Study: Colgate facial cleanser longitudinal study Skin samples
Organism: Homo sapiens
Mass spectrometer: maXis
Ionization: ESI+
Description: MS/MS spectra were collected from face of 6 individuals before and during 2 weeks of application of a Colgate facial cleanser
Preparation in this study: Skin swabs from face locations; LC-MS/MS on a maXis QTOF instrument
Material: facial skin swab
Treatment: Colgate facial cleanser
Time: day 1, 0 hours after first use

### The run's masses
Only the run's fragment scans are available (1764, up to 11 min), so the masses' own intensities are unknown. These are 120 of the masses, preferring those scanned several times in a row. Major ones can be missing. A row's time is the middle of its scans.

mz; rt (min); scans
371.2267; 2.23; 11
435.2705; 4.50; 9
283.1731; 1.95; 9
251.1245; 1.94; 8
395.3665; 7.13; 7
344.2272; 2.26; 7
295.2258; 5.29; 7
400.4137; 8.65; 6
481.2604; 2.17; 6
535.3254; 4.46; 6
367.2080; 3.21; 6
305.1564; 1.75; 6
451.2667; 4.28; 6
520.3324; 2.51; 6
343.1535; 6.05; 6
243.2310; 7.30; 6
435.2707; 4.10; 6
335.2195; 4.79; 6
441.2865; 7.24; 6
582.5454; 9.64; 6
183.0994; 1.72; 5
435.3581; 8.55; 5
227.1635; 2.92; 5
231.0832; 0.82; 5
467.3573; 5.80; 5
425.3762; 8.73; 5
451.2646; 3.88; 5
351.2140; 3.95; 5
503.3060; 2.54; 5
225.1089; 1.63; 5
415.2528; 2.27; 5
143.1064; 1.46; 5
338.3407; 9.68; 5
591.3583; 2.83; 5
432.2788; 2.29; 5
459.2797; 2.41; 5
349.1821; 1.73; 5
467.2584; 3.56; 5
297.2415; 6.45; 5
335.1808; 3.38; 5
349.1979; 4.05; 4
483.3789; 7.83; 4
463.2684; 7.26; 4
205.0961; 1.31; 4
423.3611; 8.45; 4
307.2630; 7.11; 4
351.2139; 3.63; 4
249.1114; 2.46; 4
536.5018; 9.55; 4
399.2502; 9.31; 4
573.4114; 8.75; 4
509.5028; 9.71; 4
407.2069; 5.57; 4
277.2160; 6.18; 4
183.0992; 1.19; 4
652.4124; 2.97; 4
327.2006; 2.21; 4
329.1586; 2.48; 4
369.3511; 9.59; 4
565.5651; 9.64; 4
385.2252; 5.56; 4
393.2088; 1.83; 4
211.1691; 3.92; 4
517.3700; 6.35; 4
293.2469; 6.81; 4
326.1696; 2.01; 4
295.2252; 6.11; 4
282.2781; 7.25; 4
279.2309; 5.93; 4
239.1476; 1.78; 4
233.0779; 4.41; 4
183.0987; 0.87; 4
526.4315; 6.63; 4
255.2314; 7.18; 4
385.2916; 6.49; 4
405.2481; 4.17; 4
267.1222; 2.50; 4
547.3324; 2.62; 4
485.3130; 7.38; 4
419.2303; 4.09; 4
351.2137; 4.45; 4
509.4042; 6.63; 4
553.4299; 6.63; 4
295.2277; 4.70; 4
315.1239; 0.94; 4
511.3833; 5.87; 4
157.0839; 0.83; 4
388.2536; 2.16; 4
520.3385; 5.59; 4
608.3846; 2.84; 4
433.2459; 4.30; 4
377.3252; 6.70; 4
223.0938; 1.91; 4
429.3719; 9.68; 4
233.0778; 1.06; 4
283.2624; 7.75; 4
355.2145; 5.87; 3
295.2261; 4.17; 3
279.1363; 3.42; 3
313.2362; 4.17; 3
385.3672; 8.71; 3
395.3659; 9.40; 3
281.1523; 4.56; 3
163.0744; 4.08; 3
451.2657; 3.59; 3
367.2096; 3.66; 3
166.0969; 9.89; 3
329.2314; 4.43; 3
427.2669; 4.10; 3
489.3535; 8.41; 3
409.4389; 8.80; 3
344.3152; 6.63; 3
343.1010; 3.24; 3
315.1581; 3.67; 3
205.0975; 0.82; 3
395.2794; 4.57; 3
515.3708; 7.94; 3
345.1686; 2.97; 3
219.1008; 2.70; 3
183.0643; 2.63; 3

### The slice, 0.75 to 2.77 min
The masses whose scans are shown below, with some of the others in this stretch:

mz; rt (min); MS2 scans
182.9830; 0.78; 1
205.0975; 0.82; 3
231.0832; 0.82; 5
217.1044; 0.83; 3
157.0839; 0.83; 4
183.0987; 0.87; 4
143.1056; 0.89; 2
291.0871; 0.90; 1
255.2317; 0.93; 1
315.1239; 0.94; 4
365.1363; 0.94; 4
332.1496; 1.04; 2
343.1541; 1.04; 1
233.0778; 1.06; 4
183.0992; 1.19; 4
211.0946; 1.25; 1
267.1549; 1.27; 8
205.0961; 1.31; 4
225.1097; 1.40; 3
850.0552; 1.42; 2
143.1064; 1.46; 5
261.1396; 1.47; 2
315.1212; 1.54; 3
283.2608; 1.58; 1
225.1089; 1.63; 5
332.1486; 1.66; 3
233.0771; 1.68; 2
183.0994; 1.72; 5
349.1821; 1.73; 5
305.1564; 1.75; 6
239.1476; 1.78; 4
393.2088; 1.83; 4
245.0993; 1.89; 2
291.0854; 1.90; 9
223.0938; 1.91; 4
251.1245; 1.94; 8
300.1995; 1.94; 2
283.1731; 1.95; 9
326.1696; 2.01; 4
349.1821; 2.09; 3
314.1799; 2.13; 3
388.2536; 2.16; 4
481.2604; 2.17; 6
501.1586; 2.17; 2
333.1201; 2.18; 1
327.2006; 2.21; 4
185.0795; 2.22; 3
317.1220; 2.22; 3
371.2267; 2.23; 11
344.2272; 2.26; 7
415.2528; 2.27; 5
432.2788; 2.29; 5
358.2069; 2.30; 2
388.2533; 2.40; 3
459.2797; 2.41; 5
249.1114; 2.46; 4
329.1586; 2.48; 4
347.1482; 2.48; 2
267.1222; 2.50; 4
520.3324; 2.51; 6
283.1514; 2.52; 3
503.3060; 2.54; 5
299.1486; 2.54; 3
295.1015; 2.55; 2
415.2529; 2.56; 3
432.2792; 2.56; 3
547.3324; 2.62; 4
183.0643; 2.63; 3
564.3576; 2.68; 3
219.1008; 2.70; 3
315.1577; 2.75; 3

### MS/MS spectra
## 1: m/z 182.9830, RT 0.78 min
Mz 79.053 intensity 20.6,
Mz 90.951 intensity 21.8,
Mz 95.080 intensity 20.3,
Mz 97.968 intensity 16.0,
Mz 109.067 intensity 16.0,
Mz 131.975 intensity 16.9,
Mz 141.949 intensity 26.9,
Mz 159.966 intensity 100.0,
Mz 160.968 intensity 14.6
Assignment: Likely inorganic or metal-containing ion. This scan alone may not settle the call. Estimated probability 0.65.

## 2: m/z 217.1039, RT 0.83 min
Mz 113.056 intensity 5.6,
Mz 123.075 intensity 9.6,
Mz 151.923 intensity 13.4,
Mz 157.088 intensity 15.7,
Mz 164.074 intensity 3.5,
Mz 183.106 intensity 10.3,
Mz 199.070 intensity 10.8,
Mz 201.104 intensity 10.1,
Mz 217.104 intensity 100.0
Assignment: Ion formula probably C6H13N6O3+. This scan alone may not settle the call.

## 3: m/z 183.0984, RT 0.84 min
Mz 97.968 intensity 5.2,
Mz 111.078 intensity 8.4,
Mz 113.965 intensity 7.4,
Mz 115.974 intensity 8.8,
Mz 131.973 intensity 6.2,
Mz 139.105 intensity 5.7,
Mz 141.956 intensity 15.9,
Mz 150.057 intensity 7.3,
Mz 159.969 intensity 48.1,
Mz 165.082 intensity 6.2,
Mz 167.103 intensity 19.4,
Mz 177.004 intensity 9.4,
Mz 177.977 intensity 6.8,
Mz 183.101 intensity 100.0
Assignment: Likely inorganic or metal-containing ion. This scan alone may not settle the call. Estimated probability 0.77.

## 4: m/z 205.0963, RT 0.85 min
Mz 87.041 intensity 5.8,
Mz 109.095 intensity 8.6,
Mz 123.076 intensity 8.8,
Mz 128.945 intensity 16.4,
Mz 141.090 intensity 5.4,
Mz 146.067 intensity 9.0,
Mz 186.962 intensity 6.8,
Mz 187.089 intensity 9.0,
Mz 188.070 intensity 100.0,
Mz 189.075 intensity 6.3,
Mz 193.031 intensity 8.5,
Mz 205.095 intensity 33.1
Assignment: Likely formula C11H12N2O2 ([M+H]+, ion C11H13N2O2+). Estimated probability 0.89.
Peaks: m/z 188.070 C11H10NO2+ loss of NH3 | m/z 205.095 C11H13N2O2+ precursor

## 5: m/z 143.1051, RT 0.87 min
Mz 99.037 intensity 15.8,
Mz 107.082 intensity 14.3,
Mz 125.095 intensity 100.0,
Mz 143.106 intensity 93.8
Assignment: Ion formula probably C8H15O2+. This scan alone may not settle the call.

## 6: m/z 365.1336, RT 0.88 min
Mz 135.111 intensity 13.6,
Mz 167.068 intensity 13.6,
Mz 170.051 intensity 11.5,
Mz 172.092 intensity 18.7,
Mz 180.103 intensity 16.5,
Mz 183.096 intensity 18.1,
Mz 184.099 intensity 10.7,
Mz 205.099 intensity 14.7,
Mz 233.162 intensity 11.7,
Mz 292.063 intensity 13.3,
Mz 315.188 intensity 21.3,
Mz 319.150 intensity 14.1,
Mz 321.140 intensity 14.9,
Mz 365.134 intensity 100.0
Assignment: Ion formula probably C20H22NaO5+. This ion alone may not settle the call.

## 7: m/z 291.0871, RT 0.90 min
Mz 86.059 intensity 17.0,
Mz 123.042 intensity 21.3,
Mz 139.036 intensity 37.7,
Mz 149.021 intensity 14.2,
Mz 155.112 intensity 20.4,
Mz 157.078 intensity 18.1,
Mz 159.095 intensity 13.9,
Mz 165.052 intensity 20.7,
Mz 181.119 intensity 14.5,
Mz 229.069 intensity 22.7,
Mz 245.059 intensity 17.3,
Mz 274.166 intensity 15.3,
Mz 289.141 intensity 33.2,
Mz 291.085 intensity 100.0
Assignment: Likely formula C15H14O6 ([M+H]+, ion C15H15O6+). Much of the strong signal is not assigned to this ion.

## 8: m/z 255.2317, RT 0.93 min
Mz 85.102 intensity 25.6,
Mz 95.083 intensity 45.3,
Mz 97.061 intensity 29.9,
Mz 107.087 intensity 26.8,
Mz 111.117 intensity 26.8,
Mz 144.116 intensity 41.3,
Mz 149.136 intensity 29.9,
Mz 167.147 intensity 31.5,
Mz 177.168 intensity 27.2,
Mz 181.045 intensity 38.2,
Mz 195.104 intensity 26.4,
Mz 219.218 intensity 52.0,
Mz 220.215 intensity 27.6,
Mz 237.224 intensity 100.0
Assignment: Fragments with one fitting formula: 111.117 C8H15+, 85.102 C6H13+.

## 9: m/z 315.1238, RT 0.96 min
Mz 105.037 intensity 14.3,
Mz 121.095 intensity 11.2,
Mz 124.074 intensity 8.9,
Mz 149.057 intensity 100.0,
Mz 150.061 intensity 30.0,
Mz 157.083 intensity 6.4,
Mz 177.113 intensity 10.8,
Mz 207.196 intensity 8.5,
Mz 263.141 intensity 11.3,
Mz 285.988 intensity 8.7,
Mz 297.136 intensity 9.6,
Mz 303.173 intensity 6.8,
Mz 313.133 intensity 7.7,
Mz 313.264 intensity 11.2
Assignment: Composition C18H19O5+; not identified further. This scan alone may not settle the call. Much of the strong signal is not assigned to this ion.

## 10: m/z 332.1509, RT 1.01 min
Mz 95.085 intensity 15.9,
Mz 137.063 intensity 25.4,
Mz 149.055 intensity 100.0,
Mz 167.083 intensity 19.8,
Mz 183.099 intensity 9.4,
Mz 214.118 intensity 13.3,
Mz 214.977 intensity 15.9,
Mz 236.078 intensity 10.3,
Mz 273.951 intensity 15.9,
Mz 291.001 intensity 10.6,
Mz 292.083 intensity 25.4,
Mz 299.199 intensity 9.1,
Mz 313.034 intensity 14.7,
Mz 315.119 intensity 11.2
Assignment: Ion formula probably C18H22NO5+. This scan alone may not settle the call. Much of the strong signal is not assigned to this ion.

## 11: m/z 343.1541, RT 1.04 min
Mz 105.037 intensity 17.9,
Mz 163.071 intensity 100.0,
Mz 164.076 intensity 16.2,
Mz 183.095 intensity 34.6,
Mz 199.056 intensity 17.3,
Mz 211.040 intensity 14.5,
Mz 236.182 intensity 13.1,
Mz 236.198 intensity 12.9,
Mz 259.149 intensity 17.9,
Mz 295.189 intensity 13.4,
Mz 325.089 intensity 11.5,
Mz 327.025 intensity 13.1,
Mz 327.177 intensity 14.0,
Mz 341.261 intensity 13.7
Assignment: Composition C20H23O5+; not identified further. Much of the strong signal is not assigned to this ion.

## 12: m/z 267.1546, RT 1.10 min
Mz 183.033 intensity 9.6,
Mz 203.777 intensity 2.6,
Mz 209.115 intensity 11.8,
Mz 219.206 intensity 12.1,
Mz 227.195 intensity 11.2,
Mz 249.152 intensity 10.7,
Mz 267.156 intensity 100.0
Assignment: Ion formula probably C13H24NaO4+. This scan alone may not settle the call.

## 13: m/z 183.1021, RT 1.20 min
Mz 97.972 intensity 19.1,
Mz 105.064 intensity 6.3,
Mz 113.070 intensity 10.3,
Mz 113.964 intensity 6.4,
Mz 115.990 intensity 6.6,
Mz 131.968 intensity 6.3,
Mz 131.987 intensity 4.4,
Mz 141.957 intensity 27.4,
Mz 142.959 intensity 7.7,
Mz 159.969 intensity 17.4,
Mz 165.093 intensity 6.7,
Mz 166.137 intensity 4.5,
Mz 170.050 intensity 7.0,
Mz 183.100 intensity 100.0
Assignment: Ion formula probably C10H15O3+. This scan alone may not settle the call.

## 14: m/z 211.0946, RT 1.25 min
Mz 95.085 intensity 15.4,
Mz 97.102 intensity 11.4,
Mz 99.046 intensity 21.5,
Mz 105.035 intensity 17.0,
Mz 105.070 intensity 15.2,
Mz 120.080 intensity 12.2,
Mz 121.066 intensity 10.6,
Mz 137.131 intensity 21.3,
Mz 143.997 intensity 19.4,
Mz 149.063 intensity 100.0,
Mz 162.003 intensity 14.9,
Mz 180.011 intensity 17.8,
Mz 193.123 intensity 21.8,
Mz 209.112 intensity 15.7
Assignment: Fragments with one fitting formula: 105.070 C8H9+, 97.102 C7H13+.

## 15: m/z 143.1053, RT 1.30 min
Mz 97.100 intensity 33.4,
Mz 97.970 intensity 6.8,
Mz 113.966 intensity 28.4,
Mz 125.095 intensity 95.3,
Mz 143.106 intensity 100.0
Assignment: Likely formula C8H14O2 ([M+H]+, ion C8H15O2+). Estimated probability 0.98.
Possible structures for C8H14O2 [M+H]+ (probability): gamma-Octanolactone, CCCCC1CCC(=O)O1 16% | CCCC1CCCC(=O)O1 9% | Octane-2,3-dione, CCCCCC(=O)C(C)=O 5% | 2,2,5,5-tetramethyloxolan-3-one, CC1(C)CC(=O)C(C)(C)O1 4% | not listed 66%
Peaks: m/z 97.100 C7H13+ loss of CH2O2 | m/z 125.095 C8H13O+ loss of H2O | m/z 143.106 C8H15O2+ precursor

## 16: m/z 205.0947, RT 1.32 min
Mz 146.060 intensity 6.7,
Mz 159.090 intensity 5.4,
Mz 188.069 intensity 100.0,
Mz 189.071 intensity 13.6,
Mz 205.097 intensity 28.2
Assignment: Likely Tryptophan, NC(Cc1c[nH]c2ccccc12)C(=O)O (C11H12N2O2, [M+H]+). Estimated probability 0.78. Likely class: Indoles and derivatives.
Possible structures for C11H12N2O2 [M+H]+ (probability): Tryptophan, NC(Cc1c[nH]c2ccccc12)C(=O)O 78% | not listed 22%
Peaks: m/z 146.060 C9H8NO+ loss of C2H5NO | m/z 159.090 C10H11N2+ tryptophan immonium | m/z 188.069 C11H10NO2+ loss of NH3 | m/z 205.097 C11H13N2O2+ precursor

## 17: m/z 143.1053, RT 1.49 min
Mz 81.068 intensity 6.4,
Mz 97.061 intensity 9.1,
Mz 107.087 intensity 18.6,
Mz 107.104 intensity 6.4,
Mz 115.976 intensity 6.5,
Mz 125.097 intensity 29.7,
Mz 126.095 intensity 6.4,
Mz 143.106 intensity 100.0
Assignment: Composition C8H15O2+; not identified further. This scan alone may not settle the call.

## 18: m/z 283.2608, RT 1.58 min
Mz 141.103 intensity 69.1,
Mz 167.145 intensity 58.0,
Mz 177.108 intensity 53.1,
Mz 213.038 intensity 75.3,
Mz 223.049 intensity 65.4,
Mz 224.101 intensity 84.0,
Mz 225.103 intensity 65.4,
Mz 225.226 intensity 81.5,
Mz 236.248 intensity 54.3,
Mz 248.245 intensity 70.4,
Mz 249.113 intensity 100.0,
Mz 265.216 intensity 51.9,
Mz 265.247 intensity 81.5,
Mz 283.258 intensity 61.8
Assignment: Composition C18H35O2+; not identified further. This scan alone may not settle the call.

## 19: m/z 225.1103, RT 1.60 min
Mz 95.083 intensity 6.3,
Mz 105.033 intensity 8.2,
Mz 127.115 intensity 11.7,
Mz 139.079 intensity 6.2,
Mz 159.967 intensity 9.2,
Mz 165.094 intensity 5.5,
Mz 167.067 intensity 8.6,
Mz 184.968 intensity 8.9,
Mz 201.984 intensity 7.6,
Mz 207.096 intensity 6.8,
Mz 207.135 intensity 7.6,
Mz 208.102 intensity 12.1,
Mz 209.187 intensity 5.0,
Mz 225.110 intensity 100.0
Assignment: Ion formula probably C10H18NaO4+. This scan alone may not settle the call.

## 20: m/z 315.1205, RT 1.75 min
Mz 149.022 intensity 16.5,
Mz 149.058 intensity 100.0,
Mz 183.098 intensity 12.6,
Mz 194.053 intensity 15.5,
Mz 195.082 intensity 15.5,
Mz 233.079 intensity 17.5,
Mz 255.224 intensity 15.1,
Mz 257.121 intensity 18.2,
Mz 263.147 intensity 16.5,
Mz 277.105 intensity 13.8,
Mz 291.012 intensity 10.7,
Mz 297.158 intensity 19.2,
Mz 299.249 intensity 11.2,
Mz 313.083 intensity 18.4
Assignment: Ion formula probably C18H19O5+. This scan alone may not settle the call. Much of the strong signal is not assigned to this ion.

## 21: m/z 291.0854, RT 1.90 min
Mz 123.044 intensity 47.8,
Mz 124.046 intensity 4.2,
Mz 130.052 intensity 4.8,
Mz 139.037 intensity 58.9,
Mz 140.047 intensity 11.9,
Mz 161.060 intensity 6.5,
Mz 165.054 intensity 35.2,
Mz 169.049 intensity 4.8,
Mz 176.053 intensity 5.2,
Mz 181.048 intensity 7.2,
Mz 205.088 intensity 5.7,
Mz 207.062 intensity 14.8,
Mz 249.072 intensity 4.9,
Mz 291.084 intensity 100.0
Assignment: [M+H]+ of C15H14O6. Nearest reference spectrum epicatechin, c12cc(O)cc(O)c1CC(O)C(c1ccc(O)c(O)c1)O2; the fit is partial, so an isomer is as likely. Ambiguous: 3`,4,4`,5,7-Pentahydroxyflavan (Oc1cc(O)c2c(c1)OC(c1ccc(O)c(O)c1)CC2O) fits too.
Peaks: m/z 123.044 C7H7O2+ | m/z 139.037 C7H7O3+ | m/z 161.060 C10H9O2+ | m/z 165.054 C9H9O3+ | m/z 169.049 C8H9O4+ | m/z 181.048 C9H9O4+ | m/z 291.084 C15H15O6+ precursor

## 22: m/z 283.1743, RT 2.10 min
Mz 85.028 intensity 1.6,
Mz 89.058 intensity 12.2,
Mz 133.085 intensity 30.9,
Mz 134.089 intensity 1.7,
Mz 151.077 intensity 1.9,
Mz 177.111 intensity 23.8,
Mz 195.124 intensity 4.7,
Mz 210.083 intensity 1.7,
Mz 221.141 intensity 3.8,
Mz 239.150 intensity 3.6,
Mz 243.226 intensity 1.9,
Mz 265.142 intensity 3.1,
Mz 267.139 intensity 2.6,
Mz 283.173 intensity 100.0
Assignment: Tentative: Hexaethylene glycol (C12H26O7, [M+H]+), OCCOCCOCCOCCOCCOCCO, or a close isomer.
Peaks: m/z 89.058 C4H9O2+ | m/z 133.085 C6H13O3+ | m/z 177.111 C8H17O4+ | m/z 195.124 C8H19O5+ loss of C4H8O2 | m/z 239.150 C10H23O6+ loss of C2H4O | m/z 283.173 C12H27O7+ precursor

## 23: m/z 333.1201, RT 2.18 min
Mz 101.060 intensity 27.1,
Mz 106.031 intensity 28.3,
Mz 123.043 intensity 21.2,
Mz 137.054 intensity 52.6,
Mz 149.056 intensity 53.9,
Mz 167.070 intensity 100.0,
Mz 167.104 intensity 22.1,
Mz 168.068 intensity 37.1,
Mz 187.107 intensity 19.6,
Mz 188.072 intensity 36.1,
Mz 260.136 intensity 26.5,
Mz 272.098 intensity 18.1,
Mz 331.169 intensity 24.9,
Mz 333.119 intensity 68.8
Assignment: Ranked ion formulas (unconfirmed): C13H22N2O6P+ 0.48.

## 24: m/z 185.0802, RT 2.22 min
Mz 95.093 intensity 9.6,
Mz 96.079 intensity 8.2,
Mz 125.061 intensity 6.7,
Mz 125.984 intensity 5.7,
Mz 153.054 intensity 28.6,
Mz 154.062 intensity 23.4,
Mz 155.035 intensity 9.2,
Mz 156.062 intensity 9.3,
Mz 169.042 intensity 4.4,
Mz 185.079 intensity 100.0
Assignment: Composition C9H13O4+; not identified further. May be an in-source fragment. Estimated probability 1.00.
Peaks: m/z 153.054 C8H9O3+ loss of CH4O | m/z 155.035 C7H7O4+ loss of C2H6 | m/z 185.079 C9H13O4+ precursor

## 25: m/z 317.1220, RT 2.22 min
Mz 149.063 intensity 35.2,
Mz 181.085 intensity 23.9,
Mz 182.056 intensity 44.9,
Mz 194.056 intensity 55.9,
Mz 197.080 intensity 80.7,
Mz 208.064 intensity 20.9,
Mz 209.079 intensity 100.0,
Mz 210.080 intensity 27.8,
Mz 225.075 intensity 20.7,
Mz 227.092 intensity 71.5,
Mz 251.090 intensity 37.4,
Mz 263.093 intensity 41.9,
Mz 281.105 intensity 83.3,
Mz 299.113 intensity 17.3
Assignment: Composition C14H21O8+; not identified further. May be an in-source fragment. Estimated probability 1.00.
Peaks: m/z 181.085 C10H13O3+ | m/z 197.080 C10H13O4+ | m/z 209.079 C11H13O4+ | m/z 225.075 C11H13O5+ loss of C3H8O3 | m/z 227.092 C11H15O5+ loss of C3H6O3 | m/z 251.090 C13H15O5+ | m/z 263.093 C14H15O5+ loss of 3 H2O | m/z 299.113 C14H19O7+ loss of H2O

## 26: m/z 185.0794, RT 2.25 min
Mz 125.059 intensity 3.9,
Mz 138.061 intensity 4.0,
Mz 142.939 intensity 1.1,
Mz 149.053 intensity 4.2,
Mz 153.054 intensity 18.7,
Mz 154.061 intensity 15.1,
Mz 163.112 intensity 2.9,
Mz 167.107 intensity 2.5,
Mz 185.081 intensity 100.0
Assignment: Composition C9H13O4+; not identified further. Estimated probability 1.00. Likely class: Phenols. May be an in-source fragment.
Peaks: m/z 125.059 C7H9O2+ loss of C2H4O2 | m/z 153.054 C8H9O3+ loss of CH4O | m/z 185.081 C9H13O4+ precursor

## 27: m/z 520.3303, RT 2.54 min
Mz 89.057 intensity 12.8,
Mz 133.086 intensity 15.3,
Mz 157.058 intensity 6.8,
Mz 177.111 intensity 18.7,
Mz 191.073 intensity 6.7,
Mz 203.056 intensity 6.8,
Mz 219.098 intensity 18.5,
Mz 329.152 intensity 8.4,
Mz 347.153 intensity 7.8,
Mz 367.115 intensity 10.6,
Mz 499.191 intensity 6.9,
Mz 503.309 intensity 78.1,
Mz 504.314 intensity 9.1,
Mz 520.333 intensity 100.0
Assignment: Likely undecaethylene glycol, OCCOCCOCCOCCOCCOCCOCCOCCOCCOCCOCCO (C22H46O12, [M+NH4]+). This scan alone may not settle the call. Estimated probability 0.85.
Possible structures for C22H46O12 [M+NH4]+ (probability): undecaethylene glycol, OCCOCCOCCOCCOCCOCCOCCOCCOCCOCCOCCO 85% | not listed 15%
Peaks: m/z 133.086 C6H13O3+ | m/z 177.111 C8H17O4+ | m/z 203.056 C8H11O6+ | m/z 347.153 C12H27O11+ | m/z 503.309 C22H47O12+ loss of NH3 | m/z 520.333 C22H50NO12+ precursor

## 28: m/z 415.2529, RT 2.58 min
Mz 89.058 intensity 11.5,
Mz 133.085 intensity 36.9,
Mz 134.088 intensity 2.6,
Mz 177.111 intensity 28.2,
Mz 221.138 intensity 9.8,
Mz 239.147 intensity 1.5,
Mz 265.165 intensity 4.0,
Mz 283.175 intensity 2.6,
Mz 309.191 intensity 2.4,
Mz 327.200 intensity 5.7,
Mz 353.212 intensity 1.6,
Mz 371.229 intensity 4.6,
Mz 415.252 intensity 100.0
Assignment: Level 2: Nonaethylene glycol | C18H38O10 | [M+H]+ | OCCOCCOCCOCCOCCOCCOCCOCCOCCO.
Peaks: m/z 89.058 C4H9O2+ | m/z 133.085 C6H13O3+ | m/z 177.111 C8H17O4+ | m/z 221.138 C10H21O5+ | m/z 239.147 C10H23O6+ | m/z 265.165 C12H25O6+ | m/z 283.175 C12H27O7+ | m/z 309.191 C14H29O7+ | m/z 327.200 C14H31O8+ loss of C4H8O2 | m/z 371.229 C16H35O9+ loss of C2H4O | m/z 415.252 C18H39O10+ precursor

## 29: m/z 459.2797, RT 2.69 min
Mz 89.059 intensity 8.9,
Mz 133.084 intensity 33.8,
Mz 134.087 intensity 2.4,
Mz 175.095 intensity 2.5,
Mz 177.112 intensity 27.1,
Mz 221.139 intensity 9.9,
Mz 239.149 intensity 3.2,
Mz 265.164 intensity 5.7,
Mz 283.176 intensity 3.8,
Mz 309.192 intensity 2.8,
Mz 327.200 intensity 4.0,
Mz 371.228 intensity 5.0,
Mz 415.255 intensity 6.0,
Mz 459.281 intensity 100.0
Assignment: decaethylene glycol, C20H42O11, [M+H]+, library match (level 2). SMILES OCCOCCOCCOCCOCCOCCOCCOCCOCCOCCO.
Peaks: m/z 89.059 C4H9O2+ | m/z 133.084 C6H13O3+ | m/z 175.095 C8H15O4+ | m/z 177.112 C8H17O4+ | m/z 221.139 C10H21O5+ | m/z 239.149 C10H23O6+ | m/z 265.164 C12H25O6+ | m/z 283.176 C12H27O7+ | m/z 309.192 C14H29O7+ | m/z 327.200 C14H31O8+ | m/z 371.228 C16H35O9+ loss of C4H8O2 | m/z 415.255 C18H39O10+ loss of C2H4O | m/z 459.281 C20H43O11+ precursor

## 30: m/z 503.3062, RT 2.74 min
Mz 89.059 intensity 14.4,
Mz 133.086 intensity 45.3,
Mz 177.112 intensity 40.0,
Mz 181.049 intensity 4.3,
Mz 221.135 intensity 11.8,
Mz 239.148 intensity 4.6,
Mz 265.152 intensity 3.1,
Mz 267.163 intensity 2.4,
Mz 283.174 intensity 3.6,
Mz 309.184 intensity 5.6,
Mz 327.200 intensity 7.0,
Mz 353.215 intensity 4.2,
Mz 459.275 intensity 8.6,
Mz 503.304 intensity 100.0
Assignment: Comes out with scan 27, and the two masses fit one molecule, C22H46O12, as [M+NH4]+ there and [M+H]+ here. Best structure, with high confidence: undecaethylene glycol, OCCOCCOCCOCCOCCOCCOCCOCCOCCOCCOCCO (C22H46O12, [M+H]+). Estimated probability 0.91.
Possible structures for C22H46O12 [M+H]+ (probability): undecaethylene glycol, OCCOCCOCCOCCOCCOCCOCCOCCOCCOCCOCCO 91% | not listed 9%
Peaks: m/z 89.059 C4H9O2+ | m/z 133.086 C6H13O3+ | m/z 177.112 C8H17O4+ | m/z 181.049 C9H9O4+ | m/z 239.148 C10H23O6+ | m/z 283.174 C12H27O7+ | m/z 327.200 C14H31O8+ | m/z 353.215 C16H33O8+ | m/z 503.304 C22H47O12+ precursor

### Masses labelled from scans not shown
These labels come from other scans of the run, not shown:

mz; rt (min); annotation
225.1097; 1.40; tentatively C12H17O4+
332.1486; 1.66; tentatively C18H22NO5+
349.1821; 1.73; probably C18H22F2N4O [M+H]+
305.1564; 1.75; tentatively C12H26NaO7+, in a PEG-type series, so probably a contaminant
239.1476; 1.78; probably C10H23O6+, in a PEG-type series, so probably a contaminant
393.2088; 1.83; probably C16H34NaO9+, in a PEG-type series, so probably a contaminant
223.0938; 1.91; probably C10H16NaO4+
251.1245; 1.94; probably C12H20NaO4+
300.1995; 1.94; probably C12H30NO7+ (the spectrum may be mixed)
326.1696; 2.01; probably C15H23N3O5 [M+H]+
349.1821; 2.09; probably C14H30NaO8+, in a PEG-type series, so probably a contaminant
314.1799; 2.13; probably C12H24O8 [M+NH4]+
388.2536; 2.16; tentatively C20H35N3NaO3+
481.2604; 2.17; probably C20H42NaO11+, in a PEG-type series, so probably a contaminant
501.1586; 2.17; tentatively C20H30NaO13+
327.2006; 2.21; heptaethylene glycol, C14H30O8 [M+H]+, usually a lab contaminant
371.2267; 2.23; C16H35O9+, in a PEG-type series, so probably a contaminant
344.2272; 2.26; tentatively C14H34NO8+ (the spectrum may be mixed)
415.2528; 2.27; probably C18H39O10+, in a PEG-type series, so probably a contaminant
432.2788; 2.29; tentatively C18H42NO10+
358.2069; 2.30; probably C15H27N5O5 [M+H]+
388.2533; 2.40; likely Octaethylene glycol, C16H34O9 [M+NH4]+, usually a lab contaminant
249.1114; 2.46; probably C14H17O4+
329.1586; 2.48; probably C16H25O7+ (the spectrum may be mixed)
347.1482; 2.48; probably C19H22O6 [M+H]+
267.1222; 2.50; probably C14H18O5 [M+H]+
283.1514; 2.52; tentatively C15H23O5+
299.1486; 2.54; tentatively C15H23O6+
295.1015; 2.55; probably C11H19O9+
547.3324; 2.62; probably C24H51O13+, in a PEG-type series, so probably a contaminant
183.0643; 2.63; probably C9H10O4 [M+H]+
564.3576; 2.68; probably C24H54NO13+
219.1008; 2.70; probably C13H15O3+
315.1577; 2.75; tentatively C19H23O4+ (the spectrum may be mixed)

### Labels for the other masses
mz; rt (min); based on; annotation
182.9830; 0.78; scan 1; probably an inorganic or metal-containing ion
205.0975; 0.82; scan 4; probably C11H12N2O2 [M+H]+
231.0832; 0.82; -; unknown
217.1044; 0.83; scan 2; tentatively C6H13N6O3+
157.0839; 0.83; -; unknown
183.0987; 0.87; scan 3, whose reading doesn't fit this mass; unknown
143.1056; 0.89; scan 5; tentatively C8H15O2+
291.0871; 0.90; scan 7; probably C15H14O6 [M+H]+ (the spectrum may be mixed)
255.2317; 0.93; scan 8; unknown
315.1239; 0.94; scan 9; probably C18H19O5+ (the spectrum may be mixed)
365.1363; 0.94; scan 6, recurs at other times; tentatively C20H22NaO5+ (perhaps background, or a peak's tail)
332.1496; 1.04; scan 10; tentatively C18H22NO5+ (the spectrum may be mixed)
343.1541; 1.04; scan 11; probably C20H23O5+ (the spectrum may be mixed)
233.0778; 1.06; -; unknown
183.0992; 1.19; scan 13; tentatively C10H15O3+
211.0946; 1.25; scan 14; unknown
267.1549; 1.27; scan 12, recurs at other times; tentatively C13H24NaO4+ (perhaps background, or a peak's tail)
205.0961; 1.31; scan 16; likely Tryptophan, C11H12N2O2 [M+H]+
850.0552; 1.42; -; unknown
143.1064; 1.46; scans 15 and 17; probably C8H14O2 [M+H]+
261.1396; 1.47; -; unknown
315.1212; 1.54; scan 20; tentatively C18H19O5+ (the spectrum may be mixed)
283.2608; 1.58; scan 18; probably C18H35O2+
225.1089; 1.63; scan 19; tentatively C10H18NaO4+
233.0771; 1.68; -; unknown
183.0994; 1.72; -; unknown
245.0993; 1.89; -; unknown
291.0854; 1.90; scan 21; tentatively epicatechin or an isomer, C15H14O6 [M+H]+
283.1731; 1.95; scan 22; tentatively Hexaethylene glycol or an isomer, C12H26O7 [M+H]+, usually a lab contaminant
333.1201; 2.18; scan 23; unknown
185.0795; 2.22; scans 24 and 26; C9H13O4+
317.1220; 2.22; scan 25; C14H21O8+
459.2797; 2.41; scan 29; putatively decaethylene glycol, C20H42O11 [M+H]+, usually a lab contaminant
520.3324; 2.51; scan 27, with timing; probably [M+NH4]+ of the molecule that gives 503.3060 (undecaethylene glycol), usually a lab contaminant
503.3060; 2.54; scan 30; undecaethylene glycol, C22H46O12 [M+H]+, usually a lab contaminant
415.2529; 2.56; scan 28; putatively Nonaethylene glycol, C18H38O10 [M+H]+, usually a lab contaminant
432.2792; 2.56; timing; probably [M+NH4]+ of the molecule that gives 415.2529 (putatively Nonaethylene glycol), usually a lab contaminant

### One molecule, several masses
- At 2.54 min, 2 masses probably come from one molecule, undecaethylene glycol (C22H46O12), usually a lab contaminant: 503.3060 [M+H]+ and 520.3324 [M+NH4]+.
- At 2.56 min, 2 masses probably come from one molecule, putatively Nonaethylene glycol (C18H38O10), usually a lab contaminant: 415.2529 [M+H]+ and 432.2792 [M+NH4]+.